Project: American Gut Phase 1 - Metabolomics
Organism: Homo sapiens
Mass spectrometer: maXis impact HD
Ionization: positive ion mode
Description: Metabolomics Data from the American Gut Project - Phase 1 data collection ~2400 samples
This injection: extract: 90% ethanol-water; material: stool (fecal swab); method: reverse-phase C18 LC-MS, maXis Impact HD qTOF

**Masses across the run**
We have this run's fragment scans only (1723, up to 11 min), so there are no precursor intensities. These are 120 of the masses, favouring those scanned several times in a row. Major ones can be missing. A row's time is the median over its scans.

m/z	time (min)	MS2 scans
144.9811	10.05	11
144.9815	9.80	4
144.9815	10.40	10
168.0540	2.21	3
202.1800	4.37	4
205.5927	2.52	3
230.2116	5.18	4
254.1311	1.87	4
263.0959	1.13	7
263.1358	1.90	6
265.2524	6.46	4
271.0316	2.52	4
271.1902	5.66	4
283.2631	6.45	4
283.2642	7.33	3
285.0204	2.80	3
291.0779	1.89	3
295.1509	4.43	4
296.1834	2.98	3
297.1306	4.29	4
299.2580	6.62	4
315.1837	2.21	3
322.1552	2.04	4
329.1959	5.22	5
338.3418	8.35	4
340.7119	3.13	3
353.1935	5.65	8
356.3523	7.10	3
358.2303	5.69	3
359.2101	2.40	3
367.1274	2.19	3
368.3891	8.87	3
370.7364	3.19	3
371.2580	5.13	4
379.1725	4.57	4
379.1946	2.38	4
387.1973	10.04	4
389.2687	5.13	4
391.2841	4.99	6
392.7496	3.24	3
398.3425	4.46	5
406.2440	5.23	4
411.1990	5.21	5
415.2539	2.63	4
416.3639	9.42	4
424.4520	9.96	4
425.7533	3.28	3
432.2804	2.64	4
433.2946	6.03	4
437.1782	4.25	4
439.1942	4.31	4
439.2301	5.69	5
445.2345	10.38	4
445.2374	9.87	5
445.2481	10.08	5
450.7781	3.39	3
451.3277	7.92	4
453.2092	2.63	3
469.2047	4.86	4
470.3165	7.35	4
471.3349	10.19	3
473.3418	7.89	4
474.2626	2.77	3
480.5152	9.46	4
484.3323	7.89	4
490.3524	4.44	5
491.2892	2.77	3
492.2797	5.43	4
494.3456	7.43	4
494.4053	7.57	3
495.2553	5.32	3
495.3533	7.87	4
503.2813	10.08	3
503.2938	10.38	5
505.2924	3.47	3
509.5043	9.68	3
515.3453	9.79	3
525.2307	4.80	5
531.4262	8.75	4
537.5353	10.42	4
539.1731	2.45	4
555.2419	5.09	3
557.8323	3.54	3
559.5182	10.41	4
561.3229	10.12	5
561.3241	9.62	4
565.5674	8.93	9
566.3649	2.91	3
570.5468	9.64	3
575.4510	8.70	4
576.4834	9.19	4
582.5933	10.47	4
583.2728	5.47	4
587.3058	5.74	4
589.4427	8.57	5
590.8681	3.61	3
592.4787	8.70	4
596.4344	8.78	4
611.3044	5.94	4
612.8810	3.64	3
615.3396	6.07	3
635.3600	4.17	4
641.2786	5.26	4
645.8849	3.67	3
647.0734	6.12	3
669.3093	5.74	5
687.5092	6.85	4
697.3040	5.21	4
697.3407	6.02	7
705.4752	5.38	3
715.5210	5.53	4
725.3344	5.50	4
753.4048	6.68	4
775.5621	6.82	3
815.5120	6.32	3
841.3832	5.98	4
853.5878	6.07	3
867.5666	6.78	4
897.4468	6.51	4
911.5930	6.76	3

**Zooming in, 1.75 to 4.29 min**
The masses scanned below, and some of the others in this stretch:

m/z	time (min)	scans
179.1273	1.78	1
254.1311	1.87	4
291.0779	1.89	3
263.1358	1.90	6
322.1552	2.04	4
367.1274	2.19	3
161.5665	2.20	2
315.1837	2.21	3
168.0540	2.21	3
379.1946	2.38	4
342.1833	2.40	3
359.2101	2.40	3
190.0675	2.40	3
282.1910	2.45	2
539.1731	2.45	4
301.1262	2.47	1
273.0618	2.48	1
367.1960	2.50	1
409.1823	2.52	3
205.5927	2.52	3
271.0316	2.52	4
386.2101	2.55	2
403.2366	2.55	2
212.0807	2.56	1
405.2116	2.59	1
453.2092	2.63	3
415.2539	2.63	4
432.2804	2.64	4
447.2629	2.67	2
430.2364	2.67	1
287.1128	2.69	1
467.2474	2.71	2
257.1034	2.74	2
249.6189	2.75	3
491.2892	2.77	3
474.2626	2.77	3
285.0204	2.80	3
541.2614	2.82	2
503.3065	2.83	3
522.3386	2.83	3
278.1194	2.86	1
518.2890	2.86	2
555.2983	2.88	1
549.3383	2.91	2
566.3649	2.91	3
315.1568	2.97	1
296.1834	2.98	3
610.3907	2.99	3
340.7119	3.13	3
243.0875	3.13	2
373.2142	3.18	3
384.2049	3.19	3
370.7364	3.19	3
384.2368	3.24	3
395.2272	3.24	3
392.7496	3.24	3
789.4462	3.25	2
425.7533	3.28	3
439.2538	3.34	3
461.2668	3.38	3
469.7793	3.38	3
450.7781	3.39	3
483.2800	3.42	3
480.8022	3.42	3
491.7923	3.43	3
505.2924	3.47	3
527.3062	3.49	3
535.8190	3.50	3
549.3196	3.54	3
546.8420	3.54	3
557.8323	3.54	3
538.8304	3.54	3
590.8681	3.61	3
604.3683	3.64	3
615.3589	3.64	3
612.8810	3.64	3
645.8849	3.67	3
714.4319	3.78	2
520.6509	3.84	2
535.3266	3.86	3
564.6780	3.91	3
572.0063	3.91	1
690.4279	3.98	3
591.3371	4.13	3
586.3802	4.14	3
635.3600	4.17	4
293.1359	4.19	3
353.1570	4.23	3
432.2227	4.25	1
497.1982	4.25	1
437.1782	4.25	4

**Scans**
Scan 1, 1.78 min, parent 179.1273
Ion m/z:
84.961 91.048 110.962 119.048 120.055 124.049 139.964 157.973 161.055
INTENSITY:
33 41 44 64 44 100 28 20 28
Precursor loses C3H9N to 120.055. By mass alone: 120.055 C6H6N3+. Formula: undetermined. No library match.

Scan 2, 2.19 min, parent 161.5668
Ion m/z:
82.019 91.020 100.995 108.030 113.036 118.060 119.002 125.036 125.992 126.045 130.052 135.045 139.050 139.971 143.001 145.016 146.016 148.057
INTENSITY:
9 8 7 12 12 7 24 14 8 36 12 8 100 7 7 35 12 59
Formula: undetermined. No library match.

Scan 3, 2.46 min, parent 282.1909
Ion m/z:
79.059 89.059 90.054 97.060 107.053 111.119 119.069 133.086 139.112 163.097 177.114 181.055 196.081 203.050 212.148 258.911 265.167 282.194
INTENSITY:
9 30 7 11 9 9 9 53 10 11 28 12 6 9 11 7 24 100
Candidate ion formulas, none certain: C12H28NO6+, score 0.51. Under C12H28NO6+: fragment formulas: 196.081 C6H14NO6+, 163.097 C7H15O4+, 139.112 C9H15O+, 119.069 C5H11O3+, 89.059 C4H9O2+. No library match.

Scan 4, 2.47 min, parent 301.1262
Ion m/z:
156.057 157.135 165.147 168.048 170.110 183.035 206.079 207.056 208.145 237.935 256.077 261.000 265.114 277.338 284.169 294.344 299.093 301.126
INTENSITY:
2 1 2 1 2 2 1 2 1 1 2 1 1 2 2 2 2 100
Best ion formula, uncertain: C12H22NaO7+. Another ion of the same compound would help confirm this.

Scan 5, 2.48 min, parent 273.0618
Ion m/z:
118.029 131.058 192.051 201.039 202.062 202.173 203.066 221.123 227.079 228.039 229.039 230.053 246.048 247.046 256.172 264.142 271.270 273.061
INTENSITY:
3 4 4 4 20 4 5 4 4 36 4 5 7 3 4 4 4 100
Best ion formula, uncertain: C12H9N4O4+.

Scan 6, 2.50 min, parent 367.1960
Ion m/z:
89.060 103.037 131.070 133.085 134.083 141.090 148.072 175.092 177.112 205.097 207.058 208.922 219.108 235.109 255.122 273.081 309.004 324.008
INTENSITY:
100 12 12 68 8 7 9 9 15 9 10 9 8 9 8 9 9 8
Ion C16H31O9+, likely [M+H]+ of C16H30O9; structure open.
Peak formulas, by exact mass:
89.060: C4H9O2+
131.070: C6H11O3+
141.090: C8H13O2+
255.122: C13H19O5+

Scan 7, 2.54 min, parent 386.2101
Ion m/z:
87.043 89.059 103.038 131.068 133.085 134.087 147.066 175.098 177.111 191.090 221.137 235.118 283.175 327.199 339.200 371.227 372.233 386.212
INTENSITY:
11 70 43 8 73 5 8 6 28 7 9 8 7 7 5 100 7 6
Likely magnesium adduct ion: MgC13H34N2O9+. This scan alone may not settle the call.

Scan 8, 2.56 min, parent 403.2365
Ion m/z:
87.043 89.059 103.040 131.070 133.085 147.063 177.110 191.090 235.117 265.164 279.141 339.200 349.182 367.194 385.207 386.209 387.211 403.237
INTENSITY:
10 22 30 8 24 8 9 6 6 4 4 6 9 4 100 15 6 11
Likely magnesium adduct ion: MgC14H36N4O6Na+.

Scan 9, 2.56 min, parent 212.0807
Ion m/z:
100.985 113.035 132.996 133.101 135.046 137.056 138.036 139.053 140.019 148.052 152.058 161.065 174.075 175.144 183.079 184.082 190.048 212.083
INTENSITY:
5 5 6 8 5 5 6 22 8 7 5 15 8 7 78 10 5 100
Ion C12H10N3O+, likely [M+H]+ of C12H9N3O; structure open. This scan alone may not settle the call.
Chance of each structure for C12H9N3O [M+H]+:
3-aminophenazin-2-ol, Nc1cc2nc3ccccc3nc2cc1O, p=7%
O=C1Cc2ccncc2Nc2ncccc21, p=4%
5,11-dihydropyrido[2,3-b][1,4]benzodiazepin-6-one, O=C1Nc2cccnc2Nc2ccccc21, p=3%
none of these, p=86%
Peak formulas, by exact mass:
183.079: C11H9N3+•
212.083: precursor

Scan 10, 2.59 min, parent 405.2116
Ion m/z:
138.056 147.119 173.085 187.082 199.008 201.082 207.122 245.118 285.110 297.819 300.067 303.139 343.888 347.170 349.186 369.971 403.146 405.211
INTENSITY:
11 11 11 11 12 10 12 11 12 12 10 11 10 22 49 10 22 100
By mass alone: 138.056 C7H8NO2+. Formula: undetermined. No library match.

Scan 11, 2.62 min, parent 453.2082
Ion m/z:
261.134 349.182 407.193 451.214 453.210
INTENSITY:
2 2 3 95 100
Best ion formula, uncertain: C18H38KO10+. Another ion of the same compound would help confirm this.

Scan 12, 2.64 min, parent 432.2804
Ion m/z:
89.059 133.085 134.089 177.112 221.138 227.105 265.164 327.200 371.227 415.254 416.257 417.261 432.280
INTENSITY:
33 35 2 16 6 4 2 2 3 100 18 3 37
[M+NH4]+ of C18H38O10, probably Nonaethylene glycol, OCCOCCOCCOCCOCCOCCOCCOCCOCCO. Class: Organooxygen compounds.
Chance of each structure for C18H38O10 [M+NH4]+:
Nonaethylene glycol, OCCOCCOCCOCCOCCOCCOCCOCCOCCO, p=87%
none of these, p=13%
Peak formulas, by exact mass:
89.059: C4H9O2+ (*CCOCCO)
221.138: C10H21O5+ (*CCOCCOCCOCCOCCO)
415.254: C18H39O10+ (NH3 lost)
432.280: precursor

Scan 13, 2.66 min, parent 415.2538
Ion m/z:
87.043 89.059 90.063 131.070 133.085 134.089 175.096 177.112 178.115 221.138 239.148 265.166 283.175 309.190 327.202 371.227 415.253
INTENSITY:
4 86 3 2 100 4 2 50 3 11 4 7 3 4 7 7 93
Elutes with scan 12, and the two masses fit one molecule, C18H38O10, as [M+NH4]+ there and [M+H]+ here. Neutral formula C18H38O10 ([M+H]+); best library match Nonaethylene glycol, SMILES C(CO)OCCOCCOCCOCCOCCOCCOCCOCCO.
Peak formulas, by exact mass:
87.043: C4H7O2+
89.059: C4H9O2+ (*CCOCCO)
131.070: C6H11O3+
175.096: C8H15O4+
221.138: C10H21O5+ (*CCOCCOCCOCCOCCO)
239.148: C10H23O6+ (*OCCOCCOCCOCCOCCO)
265.166: C12H25O6+ (*CCOCCOCCOCCOCCOCCO)
283.175: C12H27O7+ (*OCCOCCOCCOCCOCCOCCO)
309.190: C14H29O7+ (*CCOCCOCCOCCOCCOCCOCCO)
327.202: C14H31O8+ (*OCCOCCOCCOCCOCCOCCOCCO)
371.227: C16H35O9+ (C2H4O lost)
415.253: precursor

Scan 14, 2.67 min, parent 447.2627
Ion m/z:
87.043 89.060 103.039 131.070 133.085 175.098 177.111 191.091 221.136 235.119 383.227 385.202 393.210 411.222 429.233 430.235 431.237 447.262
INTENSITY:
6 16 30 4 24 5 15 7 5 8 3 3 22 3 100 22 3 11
By mass alone: 103.039 C4H7O3+, 89.060 C4H9O2+, 87.043 C4H7O2+. Possible markers: 89.060 (polyethylene glycol unit). Formula: undetermined. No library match.

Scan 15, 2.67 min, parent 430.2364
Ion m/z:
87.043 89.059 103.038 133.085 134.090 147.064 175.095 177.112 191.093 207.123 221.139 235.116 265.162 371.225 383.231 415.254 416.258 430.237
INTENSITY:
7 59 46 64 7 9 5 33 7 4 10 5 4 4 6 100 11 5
By mass alone: 103.038 C4H7O3+, 89.059 C4H9O2+, 87.043 C4H7O2+. Possible markers: 89.059 (polyethylene glycol unit). Formula: undetermined. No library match.

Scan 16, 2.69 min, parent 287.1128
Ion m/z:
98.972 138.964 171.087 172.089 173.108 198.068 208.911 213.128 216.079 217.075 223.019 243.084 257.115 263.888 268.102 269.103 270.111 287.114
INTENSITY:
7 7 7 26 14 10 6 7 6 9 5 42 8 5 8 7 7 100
Ion C14H15N4O3+, likely [M+H]+ of C14H14N4O3; structure open.

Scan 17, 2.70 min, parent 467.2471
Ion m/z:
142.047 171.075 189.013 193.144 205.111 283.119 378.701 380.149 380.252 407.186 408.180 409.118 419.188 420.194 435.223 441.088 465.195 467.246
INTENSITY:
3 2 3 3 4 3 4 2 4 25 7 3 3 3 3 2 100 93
Best ion formula, uncertain: C19H40NaO11+. Another ion of the same compound would help confirm this.

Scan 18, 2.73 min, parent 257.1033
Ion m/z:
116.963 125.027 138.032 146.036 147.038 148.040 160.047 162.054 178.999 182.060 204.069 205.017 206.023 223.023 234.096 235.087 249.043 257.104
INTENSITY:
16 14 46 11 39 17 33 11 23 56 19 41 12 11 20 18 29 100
Formula: undetermined. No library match.

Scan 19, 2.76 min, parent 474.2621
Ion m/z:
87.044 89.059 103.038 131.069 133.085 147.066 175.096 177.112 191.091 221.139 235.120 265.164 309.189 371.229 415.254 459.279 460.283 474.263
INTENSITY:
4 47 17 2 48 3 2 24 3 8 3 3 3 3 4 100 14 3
By mass alone: 103.038 C4H7O3+, 89.059 C4H9O2+. Possible markers: 89.059 (polyethylene glycol unit). Formula: undetermined. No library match.

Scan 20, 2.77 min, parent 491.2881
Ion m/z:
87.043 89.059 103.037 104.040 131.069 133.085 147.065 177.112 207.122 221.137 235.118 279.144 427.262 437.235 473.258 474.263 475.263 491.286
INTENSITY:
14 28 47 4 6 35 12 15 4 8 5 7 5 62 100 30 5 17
By mass alone: 89.059 C4H9O2+, 87.043 C4H7O2+. Possible markers: 89.059 (polyethylene glycol unit). Formula: undetermined. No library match.

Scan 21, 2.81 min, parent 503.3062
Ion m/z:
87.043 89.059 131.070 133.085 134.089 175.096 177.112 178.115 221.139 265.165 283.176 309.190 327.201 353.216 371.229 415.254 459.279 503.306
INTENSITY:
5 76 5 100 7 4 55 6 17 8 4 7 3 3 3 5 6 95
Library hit: undecaethylene glycol; C22H46O12; [M+H]+; OCCOCCOCCOCCOCCOCCOCCOCCOCCOCCOCCO. Class: Organooxygen compounds.
Peak formulas, by exact mass:
87.043: C4H7O2+
89.059: C4H9O2+ (*CCOCCO)
131.070: C6H11O3+
175.096: C8H15O4+
221.139: C10H21O5+ (*CCOCCOCCOCCOCCO)
265.165: C12H25O6+ (*CCOCCOCCOCCOCCOCCO)
283.176: C12H27O7+ (*OCCOCCOCCOCCOCCOCCO)
327.201: C14H31O8+ (*OCCOCCOCCOCCOCCOCCOCCO)
503.306: precursor

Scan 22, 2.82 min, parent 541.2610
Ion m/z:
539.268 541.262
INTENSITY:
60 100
Comes out with scan 21, and the two masses fit one molecule, C22H46O12, as [M+H]+ there and [M+K]+ here. That would make the ion C22H46KO12+.

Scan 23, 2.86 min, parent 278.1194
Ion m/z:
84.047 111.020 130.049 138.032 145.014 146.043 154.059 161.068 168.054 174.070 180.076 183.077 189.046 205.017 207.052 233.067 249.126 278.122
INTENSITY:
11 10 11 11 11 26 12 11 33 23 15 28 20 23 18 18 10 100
Formula: undetermined. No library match.

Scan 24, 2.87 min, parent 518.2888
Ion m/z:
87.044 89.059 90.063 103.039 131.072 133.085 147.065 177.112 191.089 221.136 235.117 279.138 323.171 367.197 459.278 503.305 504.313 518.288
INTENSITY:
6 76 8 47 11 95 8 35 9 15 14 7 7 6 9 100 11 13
By mass alone: 103.039 C4H7O3+, 89.059 C4H9O2+, 87.044 C4H7O2+. Possible markers: 89.059 (polyethylene glycol unit). Formula: undetermined. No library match.

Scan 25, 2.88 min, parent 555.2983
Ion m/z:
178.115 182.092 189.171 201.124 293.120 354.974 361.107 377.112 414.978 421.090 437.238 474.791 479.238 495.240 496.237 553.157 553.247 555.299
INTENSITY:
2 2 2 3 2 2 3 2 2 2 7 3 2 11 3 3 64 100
Best ion formula, uncertain: C23H48NaO13+. Another ion of the same compound would help confirm this.

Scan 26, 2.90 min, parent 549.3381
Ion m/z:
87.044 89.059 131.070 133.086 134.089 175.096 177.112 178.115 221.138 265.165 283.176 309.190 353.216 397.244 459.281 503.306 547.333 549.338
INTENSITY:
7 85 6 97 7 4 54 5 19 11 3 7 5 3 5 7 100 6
By mass alone: 89.059 C4H9O2+, 87.044 C4H7O2+. Possible markers: 89.059 (polyethylene glycol unit). Formula: undetermined. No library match.

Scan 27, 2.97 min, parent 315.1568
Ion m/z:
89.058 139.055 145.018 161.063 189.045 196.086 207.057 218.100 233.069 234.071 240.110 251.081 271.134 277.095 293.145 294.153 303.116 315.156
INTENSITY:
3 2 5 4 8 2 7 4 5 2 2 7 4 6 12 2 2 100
Best ion formula, uncertain: C19H23O4+. This scan alone may not settle the call.

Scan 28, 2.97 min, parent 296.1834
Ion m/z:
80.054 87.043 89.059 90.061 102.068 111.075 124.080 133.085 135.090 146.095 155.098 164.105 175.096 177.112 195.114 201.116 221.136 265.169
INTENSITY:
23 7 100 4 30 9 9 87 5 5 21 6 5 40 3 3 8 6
By mass alone: 89.059 C4H9O2+, 87.043 C4H7O2+. Possible markers: 89.059 (polyethylene glycol unit). Formula: undetermined. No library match.

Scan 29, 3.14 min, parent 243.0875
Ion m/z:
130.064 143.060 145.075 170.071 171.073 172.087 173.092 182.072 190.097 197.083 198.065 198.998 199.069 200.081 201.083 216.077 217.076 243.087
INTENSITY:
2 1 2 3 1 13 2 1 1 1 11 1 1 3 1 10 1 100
lumichrome, C12H10N4O2, [M+H]+, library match (level 2). SMILES Cc1cc2nc3[nH]c(=O)[nH]c(=O)c3nc2cc1C. Compound class: Organoheterocyclic compounds > Pteridines and derivatives.
Peak formulas, by exact mass:
145.075: C9H9N2+ (C3H2N2O2 lost)
170.071: C10H8N3+ (C2H3NO2 lost)
172.087: C10H10N3+ (C2HNO2 lost)
182.072: C11H8N3+ (CH3NO2 lost)
198.065: C11H8N3O+ (CH3NO lost)
200.081: C11H10N3O+ (HNCO lost)
216.077: C11H10N3O2+ (HCN lost)
243.087: precursor

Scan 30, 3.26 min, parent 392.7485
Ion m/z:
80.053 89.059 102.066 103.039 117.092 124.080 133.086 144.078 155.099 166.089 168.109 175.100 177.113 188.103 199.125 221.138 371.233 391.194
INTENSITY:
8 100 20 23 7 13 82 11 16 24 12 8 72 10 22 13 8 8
By mass alone: 103.039 C4H7O3+, 89.059 C4H9O2+. Possible markers: 89.059 (polyethylene glycol unit). Formula: undetermined. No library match.

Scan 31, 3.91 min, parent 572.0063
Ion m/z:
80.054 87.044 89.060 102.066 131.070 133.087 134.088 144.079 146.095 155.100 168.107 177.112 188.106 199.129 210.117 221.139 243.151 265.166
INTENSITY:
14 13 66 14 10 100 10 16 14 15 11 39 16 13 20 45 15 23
By mass alone: 131.070 C6H11O3+, 89.060 C4H9O2+, 87.044 C4H7O2+. Possible markers: 89.060 (polyethylene glycol unit). Formula: undetermined. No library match.

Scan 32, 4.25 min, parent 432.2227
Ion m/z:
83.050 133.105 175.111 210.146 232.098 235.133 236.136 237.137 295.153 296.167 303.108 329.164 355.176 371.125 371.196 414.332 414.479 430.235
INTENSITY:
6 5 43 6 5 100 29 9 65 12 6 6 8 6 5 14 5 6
Ion C20H34NO9+, likely [M+NH4]+ of C20H30O9; structure open. Class: Carboxylic acids and derivatives.
Chance of each structure for C20H30O9 [M+NH4]+:
C=C(CCOC(C)=O)CC1CC(OC(C)=O)C(OC(C)=O)C(CCOC(C)=O)O1, p=13%
CC(=O)OC(C)C(OC(C)=O)C(OC(C)=O)C(CCC1CCCC1=O)OC(C)=O (in silico), p=3%
none of these, p=84%
Peak formulas, by exact mass:
175.111: C12H15O+
232.098: C13H14NO3+
235.133: C14H19O3+
295.153: C16H23O5+
303.108: C13H19O8+
355.176: C18H27O7+ (C2H7NO2 lost)

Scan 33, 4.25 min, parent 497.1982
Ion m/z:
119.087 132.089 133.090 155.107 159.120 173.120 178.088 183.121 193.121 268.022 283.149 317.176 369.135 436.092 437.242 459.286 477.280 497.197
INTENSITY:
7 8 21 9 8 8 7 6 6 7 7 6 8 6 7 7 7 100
By mass alone: 155.107 C9H15O2+. Formula: undetermined. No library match.

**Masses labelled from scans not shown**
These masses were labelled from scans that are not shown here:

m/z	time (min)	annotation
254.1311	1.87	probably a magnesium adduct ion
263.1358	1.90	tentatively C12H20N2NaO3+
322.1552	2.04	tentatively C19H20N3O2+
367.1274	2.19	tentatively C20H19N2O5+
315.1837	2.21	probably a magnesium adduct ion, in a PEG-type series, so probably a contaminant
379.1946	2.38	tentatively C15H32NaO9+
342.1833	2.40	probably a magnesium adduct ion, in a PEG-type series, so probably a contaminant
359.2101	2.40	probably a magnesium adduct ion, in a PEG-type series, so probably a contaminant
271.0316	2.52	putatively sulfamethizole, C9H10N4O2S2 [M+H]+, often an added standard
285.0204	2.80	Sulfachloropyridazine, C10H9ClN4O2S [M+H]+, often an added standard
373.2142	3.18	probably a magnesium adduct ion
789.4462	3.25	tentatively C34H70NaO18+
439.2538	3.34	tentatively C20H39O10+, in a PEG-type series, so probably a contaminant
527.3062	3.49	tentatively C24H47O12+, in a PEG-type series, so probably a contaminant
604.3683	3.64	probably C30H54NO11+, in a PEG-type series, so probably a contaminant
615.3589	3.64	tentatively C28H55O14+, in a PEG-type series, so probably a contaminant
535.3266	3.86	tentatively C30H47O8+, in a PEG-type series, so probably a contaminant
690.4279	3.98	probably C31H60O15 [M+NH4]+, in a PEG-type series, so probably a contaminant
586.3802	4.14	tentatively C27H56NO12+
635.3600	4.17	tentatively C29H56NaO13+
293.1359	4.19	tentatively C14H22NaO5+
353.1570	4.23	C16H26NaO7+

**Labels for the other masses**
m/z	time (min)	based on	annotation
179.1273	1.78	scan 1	not assigned
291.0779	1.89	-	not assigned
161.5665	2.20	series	likely a PEG-type polymer or detergent, in a series with steps of C2H4O
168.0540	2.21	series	likely a PEG-type polymer or detergent, in a series with steps of C2H4O
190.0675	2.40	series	likely a PEG-type polymer or detergent, in a series with steps of C2H4O
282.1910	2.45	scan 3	not assigned
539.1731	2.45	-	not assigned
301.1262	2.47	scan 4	tentatively C12H22NaO7+
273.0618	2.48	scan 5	tentatively C12H9N4O4+
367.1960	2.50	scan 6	probably C16H30O9 [M+H]+
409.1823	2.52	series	likely a PEG-type polymer or detergent, in a series with steps of C2H4O
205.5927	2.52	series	likely a PEG-type polymer or detergent, in a series with steps of C2H4O
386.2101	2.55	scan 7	probably a magnesium adduct ion, in a PEG-type series, so probably a contaminant
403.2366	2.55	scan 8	probably a magnesium adduct ion, in a PEG-type series, so probably a contaminant
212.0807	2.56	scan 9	probably C12H9N3O [M+H]+
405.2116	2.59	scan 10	not assigned
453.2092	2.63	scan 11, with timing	probably [M+K]+ of the molecule that gives 415.2539 (putatively Nonaethylene glycol), usually a lab contaminant
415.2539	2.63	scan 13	putatively Nonaethylene glycol, C18H38O10 [M+H]+, usually a lab contaminant
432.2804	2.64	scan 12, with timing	probably [M+NH4]+ of the molecule that gives 415.2539 (putatively Nonaethylene glycol), usually a lab contaminant
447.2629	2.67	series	likely a PEG-type polymer or detergent, in a series with steps of C2H4O
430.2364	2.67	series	likely a PEG-type polymer or detergent, in a series with steps of C2H4O
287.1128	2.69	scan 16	probably C14H14N4O3 [M+H]+
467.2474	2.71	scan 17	tentatively C19H40NaO11+
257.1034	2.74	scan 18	not assigned
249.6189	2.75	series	likely a PEG-type polymer or detergent, in a series with steps of C2H4O
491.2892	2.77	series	likely a PEG-type polymer or detergent, in a series with steps of C2H4O
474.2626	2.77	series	likely a PEG-type polymer or detergent, in a series with steps of C2H4O
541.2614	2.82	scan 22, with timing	probably [M+K]+ of the molecule that gives 503.3065 (putatively undecaethylene glycol), usually a lab contaminant
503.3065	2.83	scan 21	putatively undecaethylene glycol, C22H46O12 [M+H]+, usually a lab contaminant
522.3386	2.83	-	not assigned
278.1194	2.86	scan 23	not assigned
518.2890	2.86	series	likely a PEG-type polymer or detergent, in a series with steps of C2H4O
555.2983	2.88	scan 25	tentatively C23H48NaO13+
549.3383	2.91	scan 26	not assigned
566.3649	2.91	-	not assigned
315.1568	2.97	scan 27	tentatively C19H23O4+
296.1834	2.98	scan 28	not assigned
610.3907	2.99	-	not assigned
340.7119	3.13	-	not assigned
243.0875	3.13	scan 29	putatively lumichrome, C12H10N4O2 [M+H]+
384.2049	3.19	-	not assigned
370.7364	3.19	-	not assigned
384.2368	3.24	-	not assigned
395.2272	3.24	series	likely a PEG-type polymer or detergent, in a series with steps of C2H4O
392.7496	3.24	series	likely a PEG-type polymer or detergent, in a series with steps of C2H4O
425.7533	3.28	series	likely a PEG-type polymer or detergent, in a series with steps of C2H4O
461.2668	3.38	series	likely a PEG-type polymer or detergent, in a series with steps of C2H4O
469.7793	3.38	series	likely a PEG-type polymer or detergent, in a series with steps of C2H4O
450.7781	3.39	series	likely a PEG-type polymer or detergent, in a series with steps of C2H4O
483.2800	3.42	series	likely a PEG-type polymer or detergent, in a series with steps of C2H4O
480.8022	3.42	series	likely a PEG-type polymer or detergent, in a series with steps of C2H4O
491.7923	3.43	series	likely a PEG-type polymer or detergent, in a series with steps of C2H4O
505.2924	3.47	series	likely a PEG-type polymer or detergent, in a series with steps of C2H4O
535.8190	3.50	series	likely a PEG-type polymer or detergent, in a series with steps of C2H4O
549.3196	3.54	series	likely a PEG-type polymer or detergent, in a series with steps of C2H4O
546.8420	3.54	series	likely a PEG-type polymer or detergent, in a series with steps of C2H4O
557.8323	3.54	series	likely a PEG-type polymer or detergent, in a series with steps of C2H4O
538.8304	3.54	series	likely a PEG-type polymer or detergent, in a series with steps of C2H4O
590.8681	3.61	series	likely a PEG-type polymer or detergent, in a series with steps of C2H4O
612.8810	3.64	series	likely a PEG-type polymer or detergent, in a series with steps of C2H4O
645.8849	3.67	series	likely a PEG-type polymer or detergent, in a series with steps of C2H4O
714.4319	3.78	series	likely a PEG-type polymer or detergent, in a series with steps of C2H4O
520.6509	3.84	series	likely a PEG-type polymer or detergent, in a series with steps of C2H4O
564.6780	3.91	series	likely a PEG-type polymer or detergent, in a series with steps of C2H4O
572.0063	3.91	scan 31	not assigned
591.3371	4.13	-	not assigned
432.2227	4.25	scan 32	probably C20H30O9 [M+NH4]+
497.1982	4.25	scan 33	not assigned
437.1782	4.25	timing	probably [M+Na]+ of the molecule that gives 432.2227 (C20H30O9)

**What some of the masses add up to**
- At 2.63 min, 3 masses probably come from one molecule, putatively Nonaethylene glycol (C18H38O10), usually a lab contaminant: 415.2539 [M+H]+, 432.2804 [M+NH4]+ and 453.2092 [M+K]+.
- At 2.83 min, 2 masses probably come from one molecule, putatively undecaethylene glycol (C22H46O12), usually a lab contaminant: 503.3065 [M+H]+ and 541.2614 [M+K]+.
- At 4.25 min, 2 masses probably come from one molecule, C20H30O9: 432.2227 [M+NH4]+ and 437.1782 [M+Na]+.